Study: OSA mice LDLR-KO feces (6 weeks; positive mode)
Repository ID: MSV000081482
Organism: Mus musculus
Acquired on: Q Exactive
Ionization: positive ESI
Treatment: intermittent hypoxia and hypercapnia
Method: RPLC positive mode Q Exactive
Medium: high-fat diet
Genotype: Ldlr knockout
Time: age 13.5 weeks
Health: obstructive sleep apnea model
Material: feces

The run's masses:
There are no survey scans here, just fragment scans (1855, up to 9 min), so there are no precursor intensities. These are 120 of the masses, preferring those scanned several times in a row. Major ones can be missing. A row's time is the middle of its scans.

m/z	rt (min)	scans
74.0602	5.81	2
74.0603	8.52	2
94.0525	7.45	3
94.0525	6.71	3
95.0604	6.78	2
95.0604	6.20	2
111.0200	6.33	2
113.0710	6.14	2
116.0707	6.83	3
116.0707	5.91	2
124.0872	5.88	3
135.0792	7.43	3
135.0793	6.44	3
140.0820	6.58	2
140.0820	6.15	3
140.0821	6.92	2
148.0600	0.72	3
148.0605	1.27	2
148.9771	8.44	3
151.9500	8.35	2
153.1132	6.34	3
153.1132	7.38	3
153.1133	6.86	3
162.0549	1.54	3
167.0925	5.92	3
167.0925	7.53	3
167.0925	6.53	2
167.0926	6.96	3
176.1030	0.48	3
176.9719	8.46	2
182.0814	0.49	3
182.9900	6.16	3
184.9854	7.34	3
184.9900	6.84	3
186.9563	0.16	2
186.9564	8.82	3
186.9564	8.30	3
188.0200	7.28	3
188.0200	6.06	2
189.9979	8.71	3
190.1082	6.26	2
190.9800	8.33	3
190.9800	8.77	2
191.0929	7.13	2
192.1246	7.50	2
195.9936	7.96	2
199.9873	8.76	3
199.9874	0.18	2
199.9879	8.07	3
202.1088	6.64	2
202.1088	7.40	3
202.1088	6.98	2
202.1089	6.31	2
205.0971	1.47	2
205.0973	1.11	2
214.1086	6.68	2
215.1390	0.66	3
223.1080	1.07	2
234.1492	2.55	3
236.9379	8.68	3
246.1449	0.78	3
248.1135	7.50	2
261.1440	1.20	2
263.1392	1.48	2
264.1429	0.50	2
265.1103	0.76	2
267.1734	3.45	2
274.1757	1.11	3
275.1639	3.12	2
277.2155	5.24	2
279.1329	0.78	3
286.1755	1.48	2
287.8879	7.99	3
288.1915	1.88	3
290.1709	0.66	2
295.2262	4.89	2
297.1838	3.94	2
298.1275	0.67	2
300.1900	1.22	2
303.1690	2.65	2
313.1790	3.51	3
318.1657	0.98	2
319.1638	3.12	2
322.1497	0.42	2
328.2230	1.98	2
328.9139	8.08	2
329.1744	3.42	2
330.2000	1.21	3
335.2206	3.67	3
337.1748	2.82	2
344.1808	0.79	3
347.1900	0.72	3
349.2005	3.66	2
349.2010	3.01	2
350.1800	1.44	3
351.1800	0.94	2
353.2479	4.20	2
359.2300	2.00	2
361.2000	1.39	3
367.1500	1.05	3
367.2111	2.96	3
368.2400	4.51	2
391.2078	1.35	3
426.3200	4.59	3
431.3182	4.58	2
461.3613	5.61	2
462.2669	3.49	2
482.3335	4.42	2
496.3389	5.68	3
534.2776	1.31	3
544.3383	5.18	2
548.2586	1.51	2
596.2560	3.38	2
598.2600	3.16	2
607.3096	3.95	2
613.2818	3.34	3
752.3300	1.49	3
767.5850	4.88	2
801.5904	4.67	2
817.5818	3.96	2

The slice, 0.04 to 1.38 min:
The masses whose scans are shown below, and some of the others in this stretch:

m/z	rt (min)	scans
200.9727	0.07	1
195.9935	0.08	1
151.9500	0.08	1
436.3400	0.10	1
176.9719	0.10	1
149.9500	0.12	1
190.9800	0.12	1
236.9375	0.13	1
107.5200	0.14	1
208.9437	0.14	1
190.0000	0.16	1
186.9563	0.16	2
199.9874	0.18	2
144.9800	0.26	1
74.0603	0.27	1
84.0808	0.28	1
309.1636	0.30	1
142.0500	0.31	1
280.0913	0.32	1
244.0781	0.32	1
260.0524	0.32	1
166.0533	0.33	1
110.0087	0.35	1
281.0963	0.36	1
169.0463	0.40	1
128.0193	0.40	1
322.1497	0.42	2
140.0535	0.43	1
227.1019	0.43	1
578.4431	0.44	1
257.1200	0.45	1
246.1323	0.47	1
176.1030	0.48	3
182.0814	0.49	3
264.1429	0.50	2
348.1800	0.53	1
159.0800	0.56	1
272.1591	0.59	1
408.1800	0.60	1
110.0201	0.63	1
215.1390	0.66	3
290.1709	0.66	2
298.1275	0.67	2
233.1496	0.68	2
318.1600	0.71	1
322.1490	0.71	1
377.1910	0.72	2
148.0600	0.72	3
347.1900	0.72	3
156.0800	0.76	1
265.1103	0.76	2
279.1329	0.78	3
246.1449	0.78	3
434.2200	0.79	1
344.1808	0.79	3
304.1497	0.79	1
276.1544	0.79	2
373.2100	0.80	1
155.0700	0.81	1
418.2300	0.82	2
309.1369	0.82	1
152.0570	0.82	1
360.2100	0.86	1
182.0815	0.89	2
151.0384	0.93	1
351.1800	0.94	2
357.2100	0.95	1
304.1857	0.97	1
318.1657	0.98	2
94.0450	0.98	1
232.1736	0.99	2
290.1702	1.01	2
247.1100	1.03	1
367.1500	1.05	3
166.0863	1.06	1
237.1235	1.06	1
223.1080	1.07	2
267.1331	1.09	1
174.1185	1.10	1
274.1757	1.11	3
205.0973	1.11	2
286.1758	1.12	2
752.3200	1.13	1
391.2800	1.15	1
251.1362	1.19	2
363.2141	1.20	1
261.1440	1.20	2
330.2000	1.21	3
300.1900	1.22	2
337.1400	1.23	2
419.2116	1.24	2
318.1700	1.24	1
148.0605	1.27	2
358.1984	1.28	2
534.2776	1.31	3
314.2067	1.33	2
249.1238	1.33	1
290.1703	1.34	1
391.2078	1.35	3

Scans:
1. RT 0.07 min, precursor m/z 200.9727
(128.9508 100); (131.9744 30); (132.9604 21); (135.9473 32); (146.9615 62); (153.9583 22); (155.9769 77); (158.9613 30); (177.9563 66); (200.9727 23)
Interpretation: Reads as inorganic or metal-containing ion. A better scan would help confirm this. Estimated probability 0.78.

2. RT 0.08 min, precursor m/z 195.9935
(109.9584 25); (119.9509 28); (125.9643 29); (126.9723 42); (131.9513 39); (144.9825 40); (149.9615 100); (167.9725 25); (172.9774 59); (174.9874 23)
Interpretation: Reads as inorganic or metal-containing ion. Estimated probability 0.80.

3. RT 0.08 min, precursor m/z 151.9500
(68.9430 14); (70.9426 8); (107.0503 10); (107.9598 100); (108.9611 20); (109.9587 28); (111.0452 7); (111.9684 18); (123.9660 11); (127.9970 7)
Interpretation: Reads as inorganic or metal-containing ion. Estimated probability 0.80.

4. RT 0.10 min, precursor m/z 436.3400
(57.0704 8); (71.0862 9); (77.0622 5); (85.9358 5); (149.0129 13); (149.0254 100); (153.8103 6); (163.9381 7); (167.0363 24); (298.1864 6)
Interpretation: Likely formula C26H42O4 ([M+NH4]+, ion C26H46NO4+).

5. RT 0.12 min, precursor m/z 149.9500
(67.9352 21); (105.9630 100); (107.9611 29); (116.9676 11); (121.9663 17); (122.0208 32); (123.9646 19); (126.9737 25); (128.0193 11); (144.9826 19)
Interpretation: Reads as inorganic or metal-containing ion. Estimated probability 0.80.

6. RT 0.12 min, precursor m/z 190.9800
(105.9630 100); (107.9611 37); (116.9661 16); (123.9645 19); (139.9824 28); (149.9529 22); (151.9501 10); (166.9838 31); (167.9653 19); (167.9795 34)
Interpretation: Reads as inorganic or metal-containing ion. Estimated probability 0.80.

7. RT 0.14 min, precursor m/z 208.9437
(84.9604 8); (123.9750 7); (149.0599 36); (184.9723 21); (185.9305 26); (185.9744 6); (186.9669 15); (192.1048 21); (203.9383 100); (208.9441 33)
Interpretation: Reads as inorganic or metal-containing ion. Estimated probability 0.80.

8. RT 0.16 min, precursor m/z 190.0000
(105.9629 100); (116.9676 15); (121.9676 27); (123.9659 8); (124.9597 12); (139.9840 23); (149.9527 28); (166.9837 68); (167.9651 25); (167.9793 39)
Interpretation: Reads as inorganic or metal-containing ion. Estimated probability 0.80.

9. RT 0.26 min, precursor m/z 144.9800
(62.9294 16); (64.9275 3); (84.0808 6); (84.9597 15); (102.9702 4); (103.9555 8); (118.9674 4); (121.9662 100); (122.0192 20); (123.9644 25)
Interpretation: Reads as inorganic or metal-containing ion. Estimated probability 0.80.

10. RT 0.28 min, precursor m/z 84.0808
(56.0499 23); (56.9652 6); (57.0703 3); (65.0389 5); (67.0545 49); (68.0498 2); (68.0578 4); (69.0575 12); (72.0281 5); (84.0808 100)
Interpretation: Likely formula C5H9N ([M+H]+, ion C5H10N+). Estimated probability 0.83.
Fragment ions: 56.0499 C3H6N+ (C2H4 lost) | 57.0703 C4H9+ (HCN lost) | 67.0545 C5H7+ (NH3 lost) | 68.0498 C4H6N+ (CH4 lost) | 84.0808 C5H10N+ (precursor)

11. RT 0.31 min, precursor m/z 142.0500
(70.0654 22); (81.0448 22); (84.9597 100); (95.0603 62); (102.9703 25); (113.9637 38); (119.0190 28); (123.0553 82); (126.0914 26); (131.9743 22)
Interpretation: Best ion formula, uncertain: C6H8NO3+. Another ion of the same compound would help confirm this.

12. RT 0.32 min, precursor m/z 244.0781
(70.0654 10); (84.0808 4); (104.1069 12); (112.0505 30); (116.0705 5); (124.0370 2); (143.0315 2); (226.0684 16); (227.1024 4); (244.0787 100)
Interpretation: Likely formula C8H15NO6 ([M+Na]+, ion C8H15NNaO6+). Estimated probability 0.77. Class: Organooxygen compounds.
Fragment ions: 70.0654 C4H8N+ (C4H7NaO6 lost) | 84.0808 C5H10N+ (C3H5NaO6 lost) | 104.1069 C5H14NO+ (C3HNaO5 lost) | 116.0705 C5H10NO2+ (C3H5NaO4 lost) | 124.0370 C4H7NNaO2+ (C4H8O4 lost) | 143.0315 C4H8NaO4+ (C4H7NO2 lost) | 226.0684 C8H13NNaO5+ (H2O lost) | 244.0787 C8H15NNaO6+ (precursor)
Chance of each structure for C8H15NO6 [M+Na]+: N-Acetyl-D-Mannosamine, CC(=O)NC(C=O)C(O)C(O)C(O)CO (0.21) | N-acetylglucosamine, CC(=O)NC1C(O)OC(CO)C(O)C1O (0.11) | other (0.68)

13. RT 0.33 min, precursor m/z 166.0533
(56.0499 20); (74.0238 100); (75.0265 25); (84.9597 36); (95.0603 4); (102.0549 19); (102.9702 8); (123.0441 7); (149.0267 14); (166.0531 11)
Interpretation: Likely Methionine sulfoxide, C[S+]([O-])CCC(N)C(=O)O (C5H11NO3S, [M+H]+). Estimated probability 0.81.
Fragment ions: 56.0499 C3H6N+ (C2H6O3S lost) | 74.0238 C2H4NO2+ (C3H8OS lost) | 102.0549 C4H8NO2+ (piece *CCC(N)C(=O)O) | 149.0267 C5H9O3S+ (NH3 lost) | 166.0531 C5H12NO3S+ (precursor)
Chance of each structure for C5H11NO3S [M+H]+: Methionine sulfoxide, C[S+]([O-])CCC(N)C(=O)O (0.81) | other (0.19)

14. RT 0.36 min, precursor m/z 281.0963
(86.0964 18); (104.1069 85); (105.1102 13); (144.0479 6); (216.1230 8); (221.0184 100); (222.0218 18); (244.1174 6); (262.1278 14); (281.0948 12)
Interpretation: Likely Glycero-3-phosphocholine, C[N+](C)(C)CCOP(=O)([O-])OCC(O)CO (C8H20NO6P, [M+Na]+). Estimated probability 0.83. Class: Glycerophospholipids. The selected precursor is its M+1 isotope peak.

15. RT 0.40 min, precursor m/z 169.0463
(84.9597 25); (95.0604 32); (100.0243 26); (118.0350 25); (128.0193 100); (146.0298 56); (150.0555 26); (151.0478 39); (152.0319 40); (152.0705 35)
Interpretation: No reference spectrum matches. No confident formula. By mass alone: 95.0604 C5H7N2+.

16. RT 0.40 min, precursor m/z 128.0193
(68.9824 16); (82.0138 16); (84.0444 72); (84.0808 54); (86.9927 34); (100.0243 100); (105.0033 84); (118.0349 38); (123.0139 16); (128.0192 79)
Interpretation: Probably not a sample metabolite as such: magnesium adduct ion, MgC3H6NO3+. Estimated probability 0.73.

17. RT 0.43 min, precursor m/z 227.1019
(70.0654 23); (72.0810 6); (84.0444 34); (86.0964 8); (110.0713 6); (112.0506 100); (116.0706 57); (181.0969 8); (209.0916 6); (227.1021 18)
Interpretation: Likely formula C10H14N2O4 ([M+H]+, ion C10H15N2O4+). Estimated probability 0.86.
Fragment ions: 70.0654 C4H8N+ (C6H7NO4 lost) | 72.0810 C4H10N+ (C6H5NO4 lost) | 84.0444 C4H6NO+ (C6H9NO3 lost) | 86.0964 C5H12N+ (C5H3NO4 lost) | 116.0706 C5H10NO2+ (C5H5NO2 lost) | 181.0969 C9H13N2O2+ (CH2O2 lost) | 209.0916 C10H13N2O3+ (H2O lost) | 227.1021 C10H15N2O4+ (precursor)
Chance of each structure for C10H14N2O4 [M+H]+: PyroGlu-Pro, O=C1CCC(C(=O)N2CCCC2C(=O)O)N1 (0.30) | other (0.70)

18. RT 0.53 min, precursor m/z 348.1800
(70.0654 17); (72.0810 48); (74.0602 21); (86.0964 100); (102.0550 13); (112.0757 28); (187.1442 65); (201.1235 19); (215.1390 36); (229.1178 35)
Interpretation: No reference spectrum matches. No confident formula. By mass alone: 102.0550 C4H8NO2+, 86.0964 C5H12N+, 74.0602 C3H8NO+, 72.0810 C4H10N+, 70.0654 C4H8N+. Commonly read as 86.0964 (leucine or isoleucine immonium), 70.0654 (proline immonium), though other structures fit.

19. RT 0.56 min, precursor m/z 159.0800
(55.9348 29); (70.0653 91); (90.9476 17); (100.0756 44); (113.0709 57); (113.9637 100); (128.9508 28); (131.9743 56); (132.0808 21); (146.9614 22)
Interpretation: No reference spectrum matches. No confident formula.

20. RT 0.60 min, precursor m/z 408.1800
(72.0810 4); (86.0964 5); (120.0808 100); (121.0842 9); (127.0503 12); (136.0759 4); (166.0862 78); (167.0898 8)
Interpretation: Likely formula C19H25N3O7 ([M+H]+, ion C19H26N3O7+). Estimated probability 0.76.
Fragment ions: 86.0964 C5H12N+ | 120.0808 C8H10N+ | 127.0503 C5H7N2O2+ | 166.0862 C9H12NO2+

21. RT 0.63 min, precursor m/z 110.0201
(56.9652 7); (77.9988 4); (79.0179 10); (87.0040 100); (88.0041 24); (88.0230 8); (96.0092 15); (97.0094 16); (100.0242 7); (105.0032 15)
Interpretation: Reads as inorganic or metal-containing ion. Estimated probability 0.91.

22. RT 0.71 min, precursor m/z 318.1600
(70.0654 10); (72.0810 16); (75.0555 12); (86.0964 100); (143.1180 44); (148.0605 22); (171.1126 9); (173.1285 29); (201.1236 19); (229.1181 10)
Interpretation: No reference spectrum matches. No confident formula. By mass alone: 86.0964 C5H12N+, 75.0555 C2H7N2O+, 72.0810 C4H10N+, 70.0654 C4H8N+. Commonly read as 86.0964 (leucine or isoleucine immonium), though other structures fit.

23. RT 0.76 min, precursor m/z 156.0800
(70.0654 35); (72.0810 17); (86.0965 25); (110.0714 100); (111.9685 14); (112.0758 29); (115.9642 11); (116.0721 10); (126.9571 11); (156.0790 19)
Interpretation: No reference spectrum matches. No confident formula.

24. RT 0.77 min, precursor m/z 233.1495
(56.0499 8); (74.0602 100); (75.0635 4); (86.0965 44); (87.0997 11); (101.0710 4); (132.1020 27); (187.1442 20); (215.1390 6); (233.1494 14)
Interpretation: Likely formula C10H20N2O4 ([M+H]+, ion C10H21N2O4+). Estimated probability 0.98.
Fragment ions: 56.0499 C3H6N+ (C7H15NO4 lost) | 74.0602 C3H8NO+ (C7H13NO3 lost) | 86.0965 C5H12N+ (C5H9NO4 lost) | 132.1020 C6H14NO2+ (C4H7NO2 lost) | 187.1442 C9H19N2O2+ (CH2O2 lost) | 215.1390 C10H19N2O3+ (H2O lost) | 233.1494 C10H21N2O4+ (precursor)

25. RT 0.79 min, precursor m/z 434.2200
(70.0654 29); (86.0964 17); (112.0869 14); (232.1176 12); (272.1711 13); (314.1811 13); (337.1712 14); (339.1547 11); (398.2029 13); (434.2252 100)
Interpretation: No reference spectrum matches. No confident formula. By mass alone: 86.0964 C5H12N+, 70.0654 C4H8N+. Commonly read as 86.0964 (leucine or isoleucine immonium), 70.0654 (proline immonium), though other structures fit.

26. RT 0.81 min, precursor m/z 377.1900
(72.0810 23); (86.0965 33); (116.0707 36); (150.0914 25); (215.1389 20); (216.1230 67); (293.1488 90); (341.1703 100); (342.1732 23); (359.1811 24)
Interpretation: Likely formula C16H28N2O8 ([M+H]+, ion C16H29N2O8+). Estimated probability 0.88. Class: Carboxylic acids and derivatives.
Fragment ions: 72.0810 C4H10N+ | 86.0965 C5H12N+ | 116.0707 C5H10NO2+ | 150.0914 C9H12NO+ | 215.1389 C10H19N2O3+ (C6H10O5 lost) | 216.1230 C10H18NO4+ (C6H11NO4 lost) | 293.1488 C15H21N2O4+ | 341.1703 C16H25N2O6+ (2 H2O lost) | 359.1811 C16H27N2O7+ (H2O lost)
Chance of each structure for C16H28N2O8 [M+H]+: CC(C)C(NCC(=O)C(O)C(O)C(O)CO)C(=O)N1CCCC1C(=O)O (in silico) (0.09) | CC(C)C(NCC1(O)OC(CO)C(O)C1O)C(=O)N1CCCC1C(=O)O (in silico) (0.05) | other (0.86)

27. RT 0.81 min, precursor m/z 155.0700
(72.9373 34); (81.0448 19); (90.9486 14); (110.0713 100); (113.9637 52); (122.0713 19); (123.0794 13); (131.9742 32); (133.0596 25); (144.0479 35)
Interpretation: Best ion formula, uncertain: C8H11O3+. Some main peaks are unassigned, so the spectrum may be mixed.

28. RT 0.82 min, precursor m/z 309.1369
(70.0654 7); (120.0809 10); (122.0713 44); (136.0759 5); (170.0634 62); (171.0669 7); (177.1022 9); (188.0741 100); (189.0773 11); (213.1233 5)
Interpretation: Tentatively Cc1ncc(C[n+]2c(CCO)sc(CCO)c2C)c(N)n1 (C14H21N4O2S, [M]+). Estimated probability 0.56.
Fragment ions: 70.0654 C4H8N+ | 120.0809 C8H10N+ (C6H11N3O2S lost) | 122.0713 C6H8N3+ (C8H13NO2S lost) | 136.0759 C8H10NO+ (C6H11N3OS lost) | 170.0634 C8H12NOS+ (C6H9N3O lost) | 177.1022 C10H13N2O+ (C4H8N2OS lost) | 188.0741 C8H14NO2S+ (C6H7N3 lost)
Chance of each structure for C14H21N4O2S [M]+: Cc1ncc(C[n+]2c(CCO)sc(CCO)c2C)c(N)n1 (0.56) | Cc1ncc(C[n+]2c(C(C)O)sc(CCO)c2C)c(N)n1 (0.03) | other (0.41)

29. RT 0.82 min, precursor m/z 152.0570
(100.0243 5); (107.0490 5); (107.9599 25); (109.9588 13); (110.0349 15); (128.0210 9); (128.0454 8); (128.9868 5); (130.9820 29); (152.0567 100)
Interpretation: Ion formula C5H6N5O+; adduct and structure open.

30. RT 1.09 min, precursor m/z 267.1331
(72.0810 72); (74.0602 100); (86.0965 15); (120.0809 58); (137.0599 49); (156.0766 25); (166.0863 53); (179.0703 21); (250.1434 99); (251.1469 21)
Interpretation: [M+H]+ of C13H18N2O4; probably H-Thr-Phe-OH, CC(O)C(N)C(=O)NC(Cc1ccccc1)C(=O)O or a near isomer. Estimated probability 0.79. Class: Carboxylic acids and derivatives.
Fragment ions: 72.0810 C4H10N+ (C9H9NO4 lost) | 74.0602 C3H8NO+ (C10H11NO3 lost) | 86.0965 C5H12N+ (C8H7NO4 lost) | 120.0809 C8H10N+ (C5H9NO4 lost) | 137.0599 C8H9O2+ (C5H10N2O2 lost) | 166.0863 C9H12NO2+ (C4H7NO2 lost) | 179.0703 C10H11O3+ (C3H8N2O lost)

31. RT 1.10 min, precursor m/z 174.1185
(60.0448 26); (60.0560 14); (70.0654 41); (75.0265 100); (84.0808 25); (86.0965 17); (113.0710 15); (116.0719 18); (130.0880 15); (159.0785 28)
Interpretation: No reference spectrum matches. No confident formula.

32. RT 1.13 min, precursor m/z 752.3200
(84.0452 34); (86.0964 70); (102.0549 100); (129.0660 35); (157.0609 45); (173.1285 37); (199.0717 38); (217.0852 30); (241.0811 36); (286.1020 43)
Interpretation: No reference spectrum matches. No confident formula. By mass alone: 102.0549 C4H8NO2+, 86.0964 C5H12N+, 84.0452 C4H6NO+. Commonly read as 86.0964 (leucine or isoleucine immonium), 84.0452 (glutamate or glutamine fragment), though other structures fit.

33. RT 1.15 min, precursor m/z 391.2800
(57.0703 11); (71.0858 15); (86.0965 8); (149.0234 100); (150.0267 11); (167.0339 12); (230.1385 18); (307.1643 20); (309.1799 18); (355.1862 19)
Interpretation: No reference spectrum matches. No confident formula. By mass alone: 86.0965 C5H12N+, 71.0858 C5H11+, 57.0703 C4H9+.

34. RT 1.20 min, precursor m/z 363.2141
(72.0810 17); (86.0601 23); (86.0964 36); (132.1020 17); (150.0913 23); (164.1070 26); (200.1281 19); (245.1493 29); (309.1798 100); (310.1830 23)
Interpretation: Likely formula C16H30N2O7 ([M+H]+, ion C16H31N2O7+). Estimated probability 0.85.
Fragment ions: 72.0810 C4H10N+ | 86.0601 C4H8NO+ | 86.0964 C5H12N+ | 132.1020 C6H14NO2+ | 150.0913 C9H12NO+ | 164.1070 C10H14NO+ | 200.1281 C10H18NO3+ (C6H13NO4 lost) | 245.1493 C11H21N2O4+ (C5H10O3 lost) | 309.1798 C16H25N2O4+ (3 H2O lost)

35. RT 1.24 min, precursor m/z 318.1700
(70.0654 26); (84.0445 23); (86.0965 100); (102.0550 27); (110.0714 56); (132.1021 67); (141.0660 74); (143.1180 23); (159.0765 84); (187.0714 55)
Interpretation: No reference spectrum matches. No confident formula. By mass alone: 102.0550 C4H8NO2+, 86.0965 C5H12N+, 84.0445 C4H6NO+, 70.0654 C4H8N+. Commonly read as 86.0965 (leucine or isoleucine immonium), 84.0445 (glutamate or glutamine fragment), 70.0654 (proline immonium), though other structures fit.

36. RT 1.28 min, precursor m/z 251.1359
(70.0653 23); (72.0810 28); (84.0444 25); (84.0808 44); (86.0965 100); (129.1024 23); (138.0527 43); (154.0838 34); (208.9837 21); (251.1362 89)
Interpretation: Likely formula C11H20N2O3 ([M+Na]+, ion C11H20N2NaO3+). A better scan would help confirm this. Estimated probability 0.72.
Fragment ions: 70.0653 C4H8N+ (C7H12NNaO3 lost) | 72.0810 C4H10N+ (C7H10NNaO3 lost) | 84.0444 C4H6NO+ (C7H14NNaO2 lost) | 84.0808 C5H10N+ (C6H10NNaO3 lost) | 86.0965 C5H12N+ (C6H8NNaO3 lost) | 129.1024 C6H13N2O+ (C5H7NaO2 lost) | 138.0527 C5H9NNaO2+ (C6H11NO lost) | 154.0838 C6H13NNaO2+ (C5H7NO lost) | 251.1362 C11H20N2NaO3+ (precursor)

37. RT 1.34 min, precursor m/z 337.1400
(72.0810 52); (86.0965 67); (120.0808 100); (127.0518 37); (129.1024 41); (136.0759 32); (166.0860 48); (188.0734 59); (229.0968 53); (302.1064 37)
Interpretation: Best ion formula, uncertain: C16H21N2O6+. A better scan would help confirm this. Estimated probability 0.68.
Fragment ions: 72.0810 C4H10N+ | 86.0965 C5H12N+ | 120.0808 C8H10N+ | 129.1024 C6H13N2O+ | 136.0759 C8H10NO+ | 166.0860 C9H12NO2+ (C7H9NO4 lost) | 229.0968 C13H13N2O2+ (C3H8O4 lost)

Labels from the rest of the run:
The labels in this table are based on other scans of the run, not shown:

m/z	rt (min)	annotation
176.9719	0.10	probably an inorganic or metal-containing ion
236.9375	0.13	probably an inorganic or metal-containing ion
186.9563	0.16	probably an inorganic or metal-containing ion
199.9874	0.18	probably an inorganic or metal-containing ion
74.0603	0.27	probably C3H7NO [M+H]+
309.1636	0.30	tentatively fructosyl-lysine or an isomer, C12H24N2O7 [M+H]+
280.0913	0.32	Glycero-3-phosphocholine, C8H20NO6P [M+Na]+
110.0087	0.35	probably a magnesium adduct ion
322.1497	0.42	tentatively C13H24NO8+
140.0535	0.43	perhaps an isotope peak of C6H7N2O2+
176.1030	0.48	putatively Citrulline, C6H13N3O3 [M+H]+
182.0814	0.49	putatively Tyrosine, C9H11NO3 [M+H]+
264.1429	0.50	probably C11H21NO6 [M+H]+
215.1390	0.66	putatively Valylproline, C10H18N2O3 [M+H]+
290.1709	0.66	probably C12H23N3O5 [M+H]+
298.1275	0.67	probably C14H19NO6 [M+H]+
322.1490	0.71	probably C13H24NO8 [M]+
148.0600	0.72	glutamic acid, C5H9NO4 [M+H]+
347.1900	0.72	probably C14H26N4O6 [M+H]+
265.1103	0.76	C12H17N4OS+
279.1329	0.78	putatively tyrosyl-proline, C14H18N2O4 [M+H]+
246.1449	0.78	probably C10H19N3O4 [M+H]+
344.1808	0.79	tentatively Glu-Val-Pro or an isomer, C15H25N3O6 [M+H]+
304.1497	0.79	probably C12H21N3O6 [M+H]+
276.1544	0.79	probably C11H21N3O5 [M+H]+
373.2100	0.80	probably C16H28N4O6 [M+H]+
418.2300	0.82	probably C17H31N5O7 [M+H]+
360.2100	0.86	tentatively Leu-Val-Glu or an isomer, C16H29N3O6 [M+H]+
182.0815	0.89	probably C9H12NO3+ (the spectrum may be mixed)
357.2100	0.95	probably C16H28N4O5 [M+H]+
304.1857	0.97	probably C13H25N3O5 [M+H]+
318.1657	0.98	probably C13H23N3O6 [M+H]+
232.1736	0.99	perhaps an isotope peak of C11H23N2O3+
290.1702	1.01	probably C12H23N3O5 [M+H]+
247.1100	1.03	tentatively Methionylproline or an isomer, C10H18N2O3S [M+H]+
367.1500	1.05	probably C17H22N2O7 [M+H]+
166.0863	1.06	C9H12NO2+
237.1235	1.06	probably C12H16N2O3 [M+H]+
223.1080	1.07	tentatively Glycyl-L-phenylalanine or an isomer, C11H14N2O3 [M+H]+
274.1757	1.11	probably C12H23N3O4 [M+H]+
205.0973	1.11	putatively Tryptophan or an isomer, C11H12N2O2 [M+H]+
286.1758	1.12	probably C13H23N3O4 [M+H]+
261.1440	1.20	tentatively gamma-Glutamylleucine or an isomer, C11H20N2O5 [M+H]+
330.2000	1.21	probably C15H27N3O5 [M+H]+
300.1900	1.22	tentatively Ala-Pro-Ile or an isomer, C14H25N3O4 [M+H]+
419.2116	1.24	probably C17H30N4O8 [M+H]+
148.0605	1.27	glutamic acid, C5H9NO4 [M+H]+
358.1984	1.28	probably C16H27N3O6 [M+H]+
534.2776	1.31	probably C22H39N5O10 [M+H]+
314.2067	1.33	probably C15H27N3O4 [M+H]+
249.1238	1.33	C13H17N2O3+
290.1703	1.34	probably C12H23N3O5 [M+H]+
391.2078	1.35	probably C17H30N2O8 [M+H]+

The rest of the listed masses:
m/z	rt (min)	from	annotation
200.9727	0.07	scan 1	probably an inorganic or metal-containing ion
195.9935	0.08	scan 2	probably an inorganic or metal-containing ion
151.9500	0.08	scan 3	probably an inorganic or metal-containing ion
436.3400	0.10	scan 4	probably C26H42O4 [M+NH4]+
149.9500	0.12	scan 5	probably an inorganic or metal-containing ion
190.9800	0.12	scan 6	probably an inorganic or metal-containing ion
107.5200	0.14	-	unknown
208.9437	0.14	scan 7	probably an inorganic or metal-containing ion
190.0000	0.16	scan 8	probably an inorganic or metal-containing ion
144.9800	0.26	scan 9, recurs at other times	probably an inorganic or metal-containing ion (perhaps background, or a peak's tail)
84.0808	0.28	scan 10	probably C5H9N [M+H]+
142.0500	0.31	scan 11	tentatively C6H8NO3+
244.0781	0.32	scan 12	probably C8H15NO6 [M+Na]+
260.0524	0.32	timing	probably [M+K]+ of the molecule that gives 244.0781 (C8H15NO6)
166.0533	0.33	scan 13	likely Methionine sulfoxide, C5H11NO3S [M+H]+
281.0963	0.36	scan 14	perhaps an isotope peak of C8H20NNaO6P+
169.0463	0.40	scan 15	unknown
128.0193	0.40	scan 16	probably a magnesium adduct ion
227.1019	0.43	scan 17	probably C10H14N2O4 [M+H]+
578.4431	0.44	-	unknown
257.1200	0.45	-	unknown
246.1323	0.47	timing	probably [M+H-H2O]+ of the molecule that gives 264.1429 (C11H21NO6)
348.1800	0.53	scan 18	unknown
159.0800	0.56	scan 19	unknown
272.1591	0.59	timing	probably [M+H-H2O]+ of the molecule that gives 290.1709 (C12H23N3O5)
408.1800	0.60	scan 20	probably C19H25N3O7 [M+H]+
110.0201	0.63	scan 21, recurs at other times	probably an inorganic or metal-containing ion (perhaps background, or a peak's tail)
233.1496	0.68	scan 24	probably C10H20N2O4 [M+H]+
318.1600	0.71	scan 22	unknown
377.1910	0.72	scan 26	probably C16H28N2O8 [M+H]+
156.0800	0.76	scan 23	unknown
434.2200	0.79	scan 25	unknown
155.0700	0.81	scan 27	tentatively C8H11O3+ (the spectrum may be mixed)
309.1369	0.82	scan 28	tentatively Cc1ncc(C[n+]2c(CCO)sc(CCO)c2C)c(N)n1, C14H21N4O2S [M]+
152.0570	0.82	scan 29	probably C5H6N5O+
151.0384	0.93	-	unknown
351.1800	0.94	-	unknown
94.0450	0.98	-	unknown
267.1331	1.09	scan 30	likely H-Thr-Phe-OH or an isomer, C13H18N2O4 [M+H]+
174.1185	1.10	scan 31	unknown
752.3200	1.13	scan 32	unknown
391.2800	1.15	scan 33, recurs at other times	unknown (perhaps background, or a peak's tail)
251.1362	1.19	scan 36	probably C11H20N2O3 [M+Na]+
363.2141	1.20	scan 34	probably C16H30N2O7 [M+H]+
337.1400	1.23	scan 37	tentatively C16H21N2O6+
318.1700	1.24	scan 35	unknown

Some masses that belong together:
- At 0.32 min, 2 masses probably come from one molecule, C8H15NO6: 244.0781 [M+Na]+ and 260.0524 [M+K]+.
- At 0.50 min, 2 masses probably come from one molecule, C11H21NO6: 264.1429 [M+H]+ and 246.1323 [M+H-H2O]+.
- At 0.66 min, 2 masses probably come from one molecule, C12H23N3O5: 290.1709 [M+H]+ and 272.1591 [M+H-H2O]+.